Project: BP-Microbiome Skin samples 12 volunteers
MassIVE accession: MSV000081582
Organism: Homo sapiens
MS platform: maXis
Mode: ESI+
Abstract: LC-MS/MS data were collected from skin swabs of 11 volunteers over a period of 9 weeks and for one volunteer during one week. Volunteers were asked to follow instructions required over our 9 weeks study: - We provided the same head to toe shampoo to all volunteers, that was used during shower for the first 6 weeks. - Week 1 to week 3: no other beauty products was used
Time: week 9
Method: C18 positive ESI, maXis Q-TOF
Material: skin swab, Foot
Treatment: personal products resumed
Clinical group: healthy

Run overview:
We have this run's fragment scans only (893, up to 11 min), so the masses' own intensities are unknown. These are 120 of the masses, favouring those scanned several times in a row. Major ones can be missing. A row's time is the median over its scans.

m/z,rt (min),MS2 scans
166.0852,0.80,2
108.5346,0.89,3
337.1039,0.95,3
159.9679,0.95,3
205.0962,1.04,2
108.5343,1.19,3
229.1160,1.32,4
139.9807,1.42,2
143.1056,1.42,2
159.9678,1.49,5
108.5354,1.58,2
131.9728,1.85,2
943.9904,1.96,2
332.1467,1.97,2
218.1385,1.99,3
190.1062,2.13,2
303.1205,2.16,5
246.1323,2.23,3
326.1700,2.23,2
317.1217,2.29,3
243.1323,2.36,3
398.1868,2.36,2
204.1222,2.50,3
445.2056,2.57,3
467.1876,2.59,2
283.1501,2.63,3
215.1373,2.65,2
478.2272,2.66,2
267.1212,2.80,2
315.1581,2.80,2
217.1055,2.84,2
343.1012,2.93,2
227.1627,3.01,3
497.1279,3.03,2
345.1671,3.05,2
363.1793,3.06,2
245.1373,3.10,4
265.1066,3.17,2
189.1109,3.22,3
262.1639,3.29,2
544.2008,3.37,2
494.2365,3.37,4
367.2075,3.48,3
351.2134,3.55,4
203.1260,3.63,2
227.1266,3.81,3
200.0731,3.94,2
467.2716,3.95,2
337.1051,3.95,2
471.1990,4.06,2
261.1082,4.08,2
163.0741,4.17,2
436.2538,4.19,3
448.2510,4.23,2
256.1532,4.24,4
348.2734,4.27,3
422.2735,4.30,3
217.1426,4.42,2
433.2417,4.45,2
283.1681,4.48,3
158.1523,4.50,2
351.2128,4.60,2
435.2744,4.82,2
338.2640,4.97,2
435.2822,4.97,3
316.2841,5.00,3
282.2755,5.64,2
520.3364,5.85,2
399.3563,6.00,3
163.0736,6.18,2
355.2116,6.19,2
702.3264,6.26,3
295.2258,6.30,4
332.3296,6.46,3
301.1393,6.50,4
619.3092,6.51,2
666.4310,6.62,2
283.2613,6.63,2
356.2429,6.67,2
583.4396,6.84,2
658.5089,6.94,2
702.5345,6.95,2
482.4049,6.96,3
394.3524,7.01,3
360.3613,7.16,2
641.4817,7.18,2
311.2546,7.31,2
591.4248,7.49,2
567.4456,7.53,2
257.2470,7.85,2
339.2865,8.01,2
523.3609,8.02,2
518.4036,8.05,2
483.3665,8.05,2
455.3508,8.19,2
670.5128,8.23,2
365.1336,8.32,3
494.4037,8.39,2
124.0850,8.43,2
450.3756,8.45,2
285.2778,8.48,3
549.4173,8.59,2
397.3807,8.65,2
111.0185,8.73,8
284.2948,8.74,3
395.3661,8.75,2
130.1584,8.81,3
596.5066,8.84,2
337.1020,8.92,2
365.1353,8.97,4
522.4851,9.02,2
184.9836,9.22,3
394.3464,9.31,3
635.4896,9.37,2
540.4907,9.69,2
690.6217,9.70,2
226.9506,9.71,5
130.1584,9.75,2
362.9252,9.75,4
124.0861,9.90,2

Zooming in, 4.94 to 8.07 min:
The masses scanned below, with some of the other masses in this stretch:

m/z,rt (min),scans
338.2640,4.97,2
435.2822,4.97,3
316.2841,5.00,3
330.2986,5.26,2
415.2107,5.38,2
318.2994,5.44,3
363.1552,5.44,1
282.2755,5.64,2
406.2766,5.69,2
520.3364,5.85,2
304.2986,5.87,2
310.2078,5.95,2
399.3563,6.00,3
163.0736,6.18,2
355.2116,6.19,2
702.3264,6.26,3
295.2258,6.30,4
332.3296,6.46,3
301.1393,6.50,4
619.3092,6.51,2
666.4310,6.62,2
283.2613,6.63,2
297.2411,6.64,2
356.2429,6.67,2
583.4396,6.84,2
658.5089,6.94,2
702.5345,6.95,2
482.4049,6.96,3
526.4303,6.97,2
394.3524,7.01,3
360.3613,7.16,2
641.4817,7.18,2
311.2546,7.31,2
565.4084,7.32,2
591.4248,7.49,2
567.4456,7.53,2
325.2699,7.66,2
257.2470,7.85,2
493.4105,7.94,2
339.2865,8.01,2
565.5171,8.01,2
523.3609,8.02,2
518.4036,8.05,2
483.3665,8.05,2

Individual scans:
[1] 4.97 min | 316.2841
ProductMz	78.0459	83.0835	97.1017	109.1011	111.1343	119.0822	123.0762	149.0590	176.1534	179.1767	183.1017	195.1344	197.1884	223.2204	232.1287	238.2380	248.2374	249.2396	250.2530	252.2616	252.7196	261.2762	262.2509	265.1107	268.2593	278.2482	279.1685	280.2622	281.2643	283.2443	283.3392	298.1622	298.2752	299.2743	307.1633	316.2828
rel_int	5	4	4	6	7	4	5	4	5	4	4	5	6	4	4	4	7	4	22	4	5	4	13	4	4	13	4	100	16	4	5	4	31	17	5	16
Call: Ion C18H38NO3+, likely [M+H]+ of C18H37NO3; structure open.
Peak formulas, by exact mass:
m/z 109.1011 C8H13+
m/z 197.1884 C13H25O+
m/z 248.2374 C17H30N+
m/z 250.2530 C17H32N+
m/z 262.2509 C18H32N+ loss of 3 H2O
m/z 280.2622 C18H34NO+ loss of 2 H2O
m/z 298.2752 C18H36NO2+ loss of H2O
m/z 316.2828 C18H38NO3+ precursor

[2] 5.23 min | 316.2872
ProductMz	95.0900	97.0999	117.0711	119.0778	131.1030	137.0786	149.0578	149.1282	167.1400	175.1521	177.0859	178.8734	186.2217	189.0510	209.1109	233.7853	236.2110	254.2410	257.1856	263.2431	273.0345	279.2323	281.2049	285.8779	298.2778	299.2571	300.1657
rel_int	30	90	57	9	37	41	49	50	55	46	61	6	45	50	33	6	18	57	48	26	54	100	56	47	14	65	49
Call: Best ion formula, uncertain: C18H38NO3+. This scan alone may not settle the call. Much of the strong signal is not assigned to this ion.

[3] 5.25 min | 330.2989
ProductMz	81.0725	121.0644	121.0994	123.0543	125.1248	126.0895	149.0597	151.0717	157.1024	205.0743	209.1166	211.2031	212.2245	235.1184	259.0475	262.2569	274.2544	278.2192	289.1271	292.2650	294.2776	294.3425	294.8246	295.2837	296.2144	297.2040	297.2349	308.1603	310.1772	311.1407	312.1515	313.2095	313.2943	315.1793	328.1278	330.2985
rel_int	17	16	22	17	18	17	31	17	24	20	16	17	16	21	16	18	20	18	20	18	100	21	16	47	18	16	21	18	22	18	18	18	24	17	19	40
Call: Composition C19H40NO3+; not identified further. This scan alone may not settle the call. Much of the strong signal is not assigned to this ion.

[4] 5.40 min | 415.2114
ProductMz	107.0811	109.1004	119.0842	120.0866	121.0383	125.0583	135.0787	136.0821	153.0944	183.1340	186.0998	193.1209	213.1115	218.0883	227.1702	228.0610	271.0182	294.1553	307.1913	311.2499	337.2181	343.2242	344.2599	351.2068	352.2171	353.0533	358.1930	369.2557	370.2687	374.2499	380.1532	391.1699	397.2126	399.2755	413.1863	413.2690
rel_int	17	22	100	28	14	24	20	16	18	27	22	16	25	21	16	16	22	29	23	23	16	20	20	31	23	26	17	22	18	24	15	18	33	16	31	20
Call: Best ion formula, uncertain: C24H31O6+. This scan alone may not settle the call. Much of the strong signal is not assigned to this ion.

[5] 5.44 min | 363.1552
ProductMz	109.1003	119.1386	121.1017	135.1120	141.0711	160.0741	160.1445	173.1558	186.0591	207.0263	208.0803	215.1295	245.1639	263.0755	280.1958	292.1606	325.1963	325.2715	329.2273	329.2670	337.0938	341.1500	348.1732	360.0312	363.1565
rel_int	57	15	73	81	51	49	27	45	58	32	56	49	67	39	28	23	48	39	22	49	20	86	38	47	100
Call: Losses from the precursor: C8H13NO5 to 160.0741. Small ions: 160.1445 C7H18N3O+, 121.1017 C9H13+. No formula scored well. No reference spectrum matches.

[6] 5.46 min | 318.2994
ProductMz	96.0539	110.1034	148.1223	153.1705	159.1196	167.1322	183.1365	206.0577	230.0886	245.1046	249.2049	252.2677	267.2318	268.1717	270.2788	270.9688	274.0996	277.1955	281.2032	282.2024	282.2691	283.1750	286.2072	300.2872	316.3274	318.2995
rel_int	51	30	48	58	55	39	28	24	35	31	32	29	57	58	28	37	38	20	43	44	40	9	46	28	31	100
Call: Best ion formula, uncertain: C18H40NO3+. Much of the strong signal is not assigned to this ion.

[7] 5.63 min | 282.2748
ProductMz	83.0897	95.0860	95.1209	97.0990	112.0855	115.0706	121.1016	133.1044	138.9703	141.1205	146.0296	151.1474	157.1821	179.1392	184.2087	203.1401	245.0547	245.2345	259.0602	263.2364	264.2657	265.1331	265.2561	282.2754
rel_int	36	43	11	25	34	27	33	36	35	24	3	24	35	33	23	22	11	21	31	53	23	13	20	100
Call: Losses from the precursor: H2O to 264.2657. No formula scored well. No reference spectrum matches.

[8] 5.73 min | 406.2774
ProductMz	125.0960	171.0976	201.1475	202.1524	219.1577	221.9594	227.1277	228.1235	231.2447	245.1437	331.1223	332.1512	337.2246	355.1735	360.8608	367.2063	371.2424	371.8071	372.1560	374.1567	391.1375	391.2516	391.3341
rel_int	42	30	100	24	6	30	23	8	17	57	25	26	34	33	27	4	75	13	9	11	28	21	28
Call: Composition C20H40NO7+; not identified further. This scan alone may not settle the call.

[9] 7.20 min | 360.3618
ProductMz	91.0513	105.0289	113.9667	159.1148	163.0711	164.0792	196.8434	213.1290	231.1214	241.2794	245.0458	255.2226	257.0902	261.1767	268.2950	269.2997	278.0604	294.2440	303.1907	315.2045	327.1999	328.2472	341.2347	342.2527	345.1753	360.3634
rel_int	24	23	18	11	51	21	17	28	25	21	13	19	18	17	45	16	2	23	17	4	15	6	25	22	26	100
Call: Best ion formula, uncertain: C25H46N+. Much of the strong signal is not assigned to this ion.

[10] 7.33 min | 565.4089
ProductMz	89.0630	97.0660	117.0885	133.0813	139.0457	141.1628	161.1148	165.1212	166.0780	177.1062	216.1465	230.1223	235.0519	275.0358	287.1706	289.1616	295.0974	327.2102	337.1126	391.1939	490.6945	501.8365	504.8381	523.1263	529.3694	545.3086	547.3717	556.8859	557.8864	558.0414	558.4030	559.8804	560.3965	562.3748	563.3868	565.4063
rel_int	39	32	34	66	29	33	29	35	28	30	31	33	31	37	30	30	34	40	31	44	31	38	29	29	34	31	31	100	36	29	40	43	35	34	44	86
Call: Best ion formula, uncertain: C40H53O2+. The call may need more than this one scan. Much of the strong signal is not assigned to this ion.

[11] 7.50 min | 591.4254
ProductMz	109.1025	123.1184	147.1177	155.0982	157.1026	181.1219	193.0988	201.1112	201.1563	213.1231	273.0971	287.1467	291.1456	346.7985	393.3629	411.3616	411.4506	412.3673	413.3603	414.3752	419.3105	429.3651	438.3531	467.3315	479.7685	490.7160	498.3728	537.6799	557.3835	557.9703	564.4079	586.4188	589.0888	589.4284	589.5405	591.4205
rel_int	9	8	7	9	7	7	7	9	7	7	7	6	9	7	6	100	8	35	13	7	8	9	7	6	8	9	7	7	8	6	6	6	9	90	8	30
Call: Best ion formula, uncertain: C35H59O7+.
Chance of each structure for C35H58O7 [M+H]+:
CCC(CCC(C)C1CCC2C3C(=O)C=C4CC(OC5OC(CO)C(O)C(O)C5O)CCC4(C)C3CCC12C)C(C)C: 14%
other: 86%
Peak formulas, by exact mass:
m/z 109.1025 C8H13+
m/z 147.1177 C11H15+
m/z 181.1219 C11H17O2+
m/z 201.1112 C10H17O4+
m/z 273.0971 C12H17O7+
m/z 287.1467 C14H23O6+
m/z 291.1456 C13H23O7+
m/z 411.3616 C29H47O+
m/z 413.3603 C25H49O4+
m/z 557.3835 C34H53O6+
m/z 591.4205 C35H59O7+ precursor

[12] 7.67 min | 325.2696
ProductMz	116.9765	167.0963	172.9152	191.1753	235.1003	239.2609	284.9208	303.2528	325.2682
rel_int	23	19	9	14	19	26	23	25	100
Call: Composition C18H38NaO3+; not identified further. Another ion of the same compound would help confirm this.

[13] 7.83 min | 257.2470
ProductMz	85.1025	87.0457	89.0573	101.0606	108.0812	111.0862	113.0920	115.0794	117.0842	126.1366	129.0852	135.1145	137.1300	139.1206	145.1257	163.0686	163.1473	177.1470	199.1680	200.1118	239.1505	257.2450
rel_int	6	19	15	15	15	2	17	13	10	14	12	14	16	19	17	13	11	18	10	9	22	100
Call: Composition C16H33O2+; not identified further. This scan alone may not settle the call. Much of the strong signal is not assigned to this ion.

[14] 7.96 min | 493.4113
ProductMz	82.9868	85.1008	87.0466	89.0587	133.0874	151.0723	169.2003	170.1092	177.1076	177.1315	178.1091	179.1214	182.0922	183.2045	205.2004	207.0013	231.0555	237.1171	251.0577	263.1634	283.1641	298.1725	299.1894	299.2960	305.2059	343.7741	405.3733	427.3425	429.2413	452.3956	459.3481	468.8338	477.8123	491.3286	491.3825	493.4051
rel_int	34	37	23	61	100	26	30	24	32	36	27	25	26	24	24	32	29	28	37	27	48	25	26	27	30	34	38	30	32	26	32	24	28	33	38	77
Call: Composition C27H57O7+; not identified further. This scan alone may not settle the call. Much of the strong signal is not assigned to this ion.

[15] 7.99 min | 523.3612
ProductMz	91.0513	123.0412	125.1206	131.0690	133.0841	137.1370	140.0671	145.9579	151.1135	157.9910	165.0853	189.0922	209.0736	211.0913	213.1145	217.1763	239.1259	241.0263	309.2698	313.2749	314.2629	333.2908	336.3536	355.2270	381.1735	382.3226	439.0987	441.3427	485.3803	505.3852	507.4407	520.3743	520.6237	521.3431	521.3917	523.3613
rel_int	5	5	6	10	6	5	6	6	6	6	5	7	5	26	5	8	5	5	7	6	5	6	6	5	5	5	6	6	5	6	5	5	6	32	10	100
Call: Composition C28H52NaO7+; not identified further. Another ion of the same compound would help confirm this.

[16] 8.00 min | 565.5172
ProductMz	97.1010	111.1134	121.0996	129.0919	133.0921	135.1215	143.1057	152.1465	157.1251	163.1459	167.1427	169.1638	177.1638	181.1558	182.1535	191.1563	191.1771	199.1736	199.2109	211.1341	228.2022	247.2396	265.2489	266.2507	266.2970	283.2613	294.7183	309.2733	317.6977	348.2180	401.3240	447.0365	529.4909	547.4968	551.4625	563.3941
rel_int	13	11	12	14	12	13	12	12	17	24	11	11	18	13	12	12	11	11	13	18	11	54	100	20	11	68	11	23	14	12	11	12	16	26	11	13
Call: Composition C36H69O4+; not identified further. Much of the strong signal is not assigned to this ion.

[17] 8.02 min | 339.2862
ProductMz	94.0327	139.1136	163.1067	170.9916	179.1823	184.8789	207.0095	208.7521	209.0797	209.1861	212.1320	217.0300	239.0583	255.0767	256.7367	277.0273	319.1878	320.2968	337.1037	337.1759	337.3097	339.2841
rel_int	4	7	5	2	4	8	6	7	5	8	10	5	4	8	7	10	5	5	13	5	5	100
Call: Composition C19H40NaO3+; not identified further. Another ion of the same compound would help confirm this.

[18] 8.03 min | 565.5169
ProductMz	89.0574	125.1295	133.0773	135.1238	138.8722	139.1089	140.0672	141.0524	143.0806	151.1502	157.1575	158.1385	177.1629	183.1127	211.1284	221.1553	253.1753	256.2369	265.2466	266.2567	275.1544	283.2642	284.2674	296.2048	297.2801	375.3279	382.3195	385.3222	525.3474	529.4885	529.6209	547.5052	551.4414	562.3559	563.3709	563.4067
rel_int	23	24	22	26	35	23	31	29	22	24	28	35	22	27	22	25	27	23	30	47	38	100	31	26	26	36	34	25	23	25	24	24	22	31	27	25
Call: Best ion formula, uncertain: C36H69O4+. Much of the strong signal is not assigned to this ion.

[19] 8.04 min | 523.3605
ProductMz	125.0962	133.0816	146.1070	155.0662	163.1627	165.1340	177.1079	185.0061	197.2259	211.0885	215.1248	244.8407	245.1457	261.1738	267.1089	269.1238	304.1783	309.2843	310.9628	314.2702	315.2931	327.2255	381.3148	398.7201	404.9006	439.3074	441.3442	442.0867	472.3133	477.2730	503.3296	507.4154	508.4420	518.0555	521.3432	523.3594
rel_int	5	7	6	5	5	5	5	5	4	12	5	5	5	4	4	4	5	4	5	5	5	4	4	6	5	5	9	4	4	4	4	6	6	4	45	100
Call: Best ion formula, uncertain: C28H52NaO7+. Another ion of the same compound would help confirm this.

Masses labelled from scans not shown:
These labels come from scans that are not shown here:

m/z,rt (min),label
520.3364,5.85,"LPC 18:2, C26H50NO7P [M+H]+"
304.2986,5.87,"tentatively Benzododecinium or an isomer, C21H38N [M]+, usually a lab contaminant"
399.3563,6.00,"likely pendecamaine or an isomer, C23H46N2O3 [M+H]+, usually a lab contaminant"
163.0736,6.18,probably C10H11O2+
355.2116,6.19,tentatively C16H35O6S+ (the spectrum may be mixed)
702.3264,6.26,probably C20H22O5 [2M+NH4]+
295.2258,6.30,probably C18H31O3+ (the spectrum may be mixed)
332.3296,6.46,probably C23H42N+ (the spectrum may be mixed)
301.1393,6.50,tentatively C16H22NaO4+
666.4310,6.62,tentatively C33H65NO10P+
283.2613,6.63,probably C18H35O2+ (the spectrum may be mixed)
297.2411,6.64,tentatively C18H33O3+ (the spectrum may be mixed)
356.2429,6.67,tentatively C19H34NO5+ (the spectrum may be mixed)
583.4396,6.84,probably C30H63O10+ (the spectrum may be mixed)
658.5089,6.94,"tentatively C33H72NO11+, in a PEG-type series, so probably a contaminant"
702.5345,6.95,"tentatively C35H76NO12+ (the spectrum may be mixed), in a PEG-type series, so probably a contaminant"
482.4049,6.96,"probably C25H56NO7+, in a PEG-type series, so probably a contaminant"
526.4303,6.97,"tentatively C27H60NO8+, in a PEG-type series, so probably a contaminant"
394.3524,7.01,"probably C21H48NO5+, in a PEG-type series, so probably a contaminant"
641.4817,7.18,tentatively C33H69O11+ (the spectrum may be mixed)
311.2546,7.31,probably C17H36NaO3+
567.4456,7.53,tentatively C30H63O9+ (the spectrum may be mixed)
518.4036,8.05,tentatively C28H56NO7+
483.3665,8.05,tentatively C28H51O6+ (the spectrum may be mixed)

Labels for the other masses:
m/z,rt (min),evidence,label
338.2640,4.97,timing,probably [M+Na]+ of the molecule that gives 316.2841 (C18H37NO3)
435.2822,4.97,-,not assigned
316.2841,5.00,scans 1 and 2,probably C18H37NO3 [M+H]+
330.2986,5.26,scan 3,probably C19H40NO3+ (the spectrum may be mixed)
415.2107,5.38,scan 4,tentatively C24H31O6+ (the spectrum may be mixed)
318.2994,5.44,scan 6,tentatively C18H40NO3+ (the spectrum may be mixed)
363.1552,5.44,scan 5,not assigned
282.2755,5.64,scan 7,not assigned
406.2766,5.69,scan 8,probably C20H40NO7+
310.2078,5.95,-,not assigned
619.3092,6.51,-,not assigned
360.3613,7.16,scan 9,tentatively C25H46N+ (the spectrum may be mixed)
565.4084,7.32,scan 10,tentatively C40H53O2+ (the spectrum may be mixed)
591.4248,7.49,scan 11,tentatively C35H59O7+
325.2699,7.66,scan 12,probably C18H38NaO3+
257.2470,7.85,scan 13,probably C16H33O2+ (the spectrum may be mixed)
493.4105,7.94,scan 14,probably C27H57O7+ (the spectrum may be mixed)
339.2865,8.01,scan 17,probably C19H40NaO3+
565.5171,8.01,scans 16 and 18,probably C36H69O4+ (the spectrum may be mixed)
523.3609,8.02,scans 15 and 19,probably C28H52NaO7+

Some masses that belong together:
- At 5.00 min, 2 masses probably come from one molecule, C18H37NO3: 316.2841 [M+H]+ and 338.2640 [M+Na]+.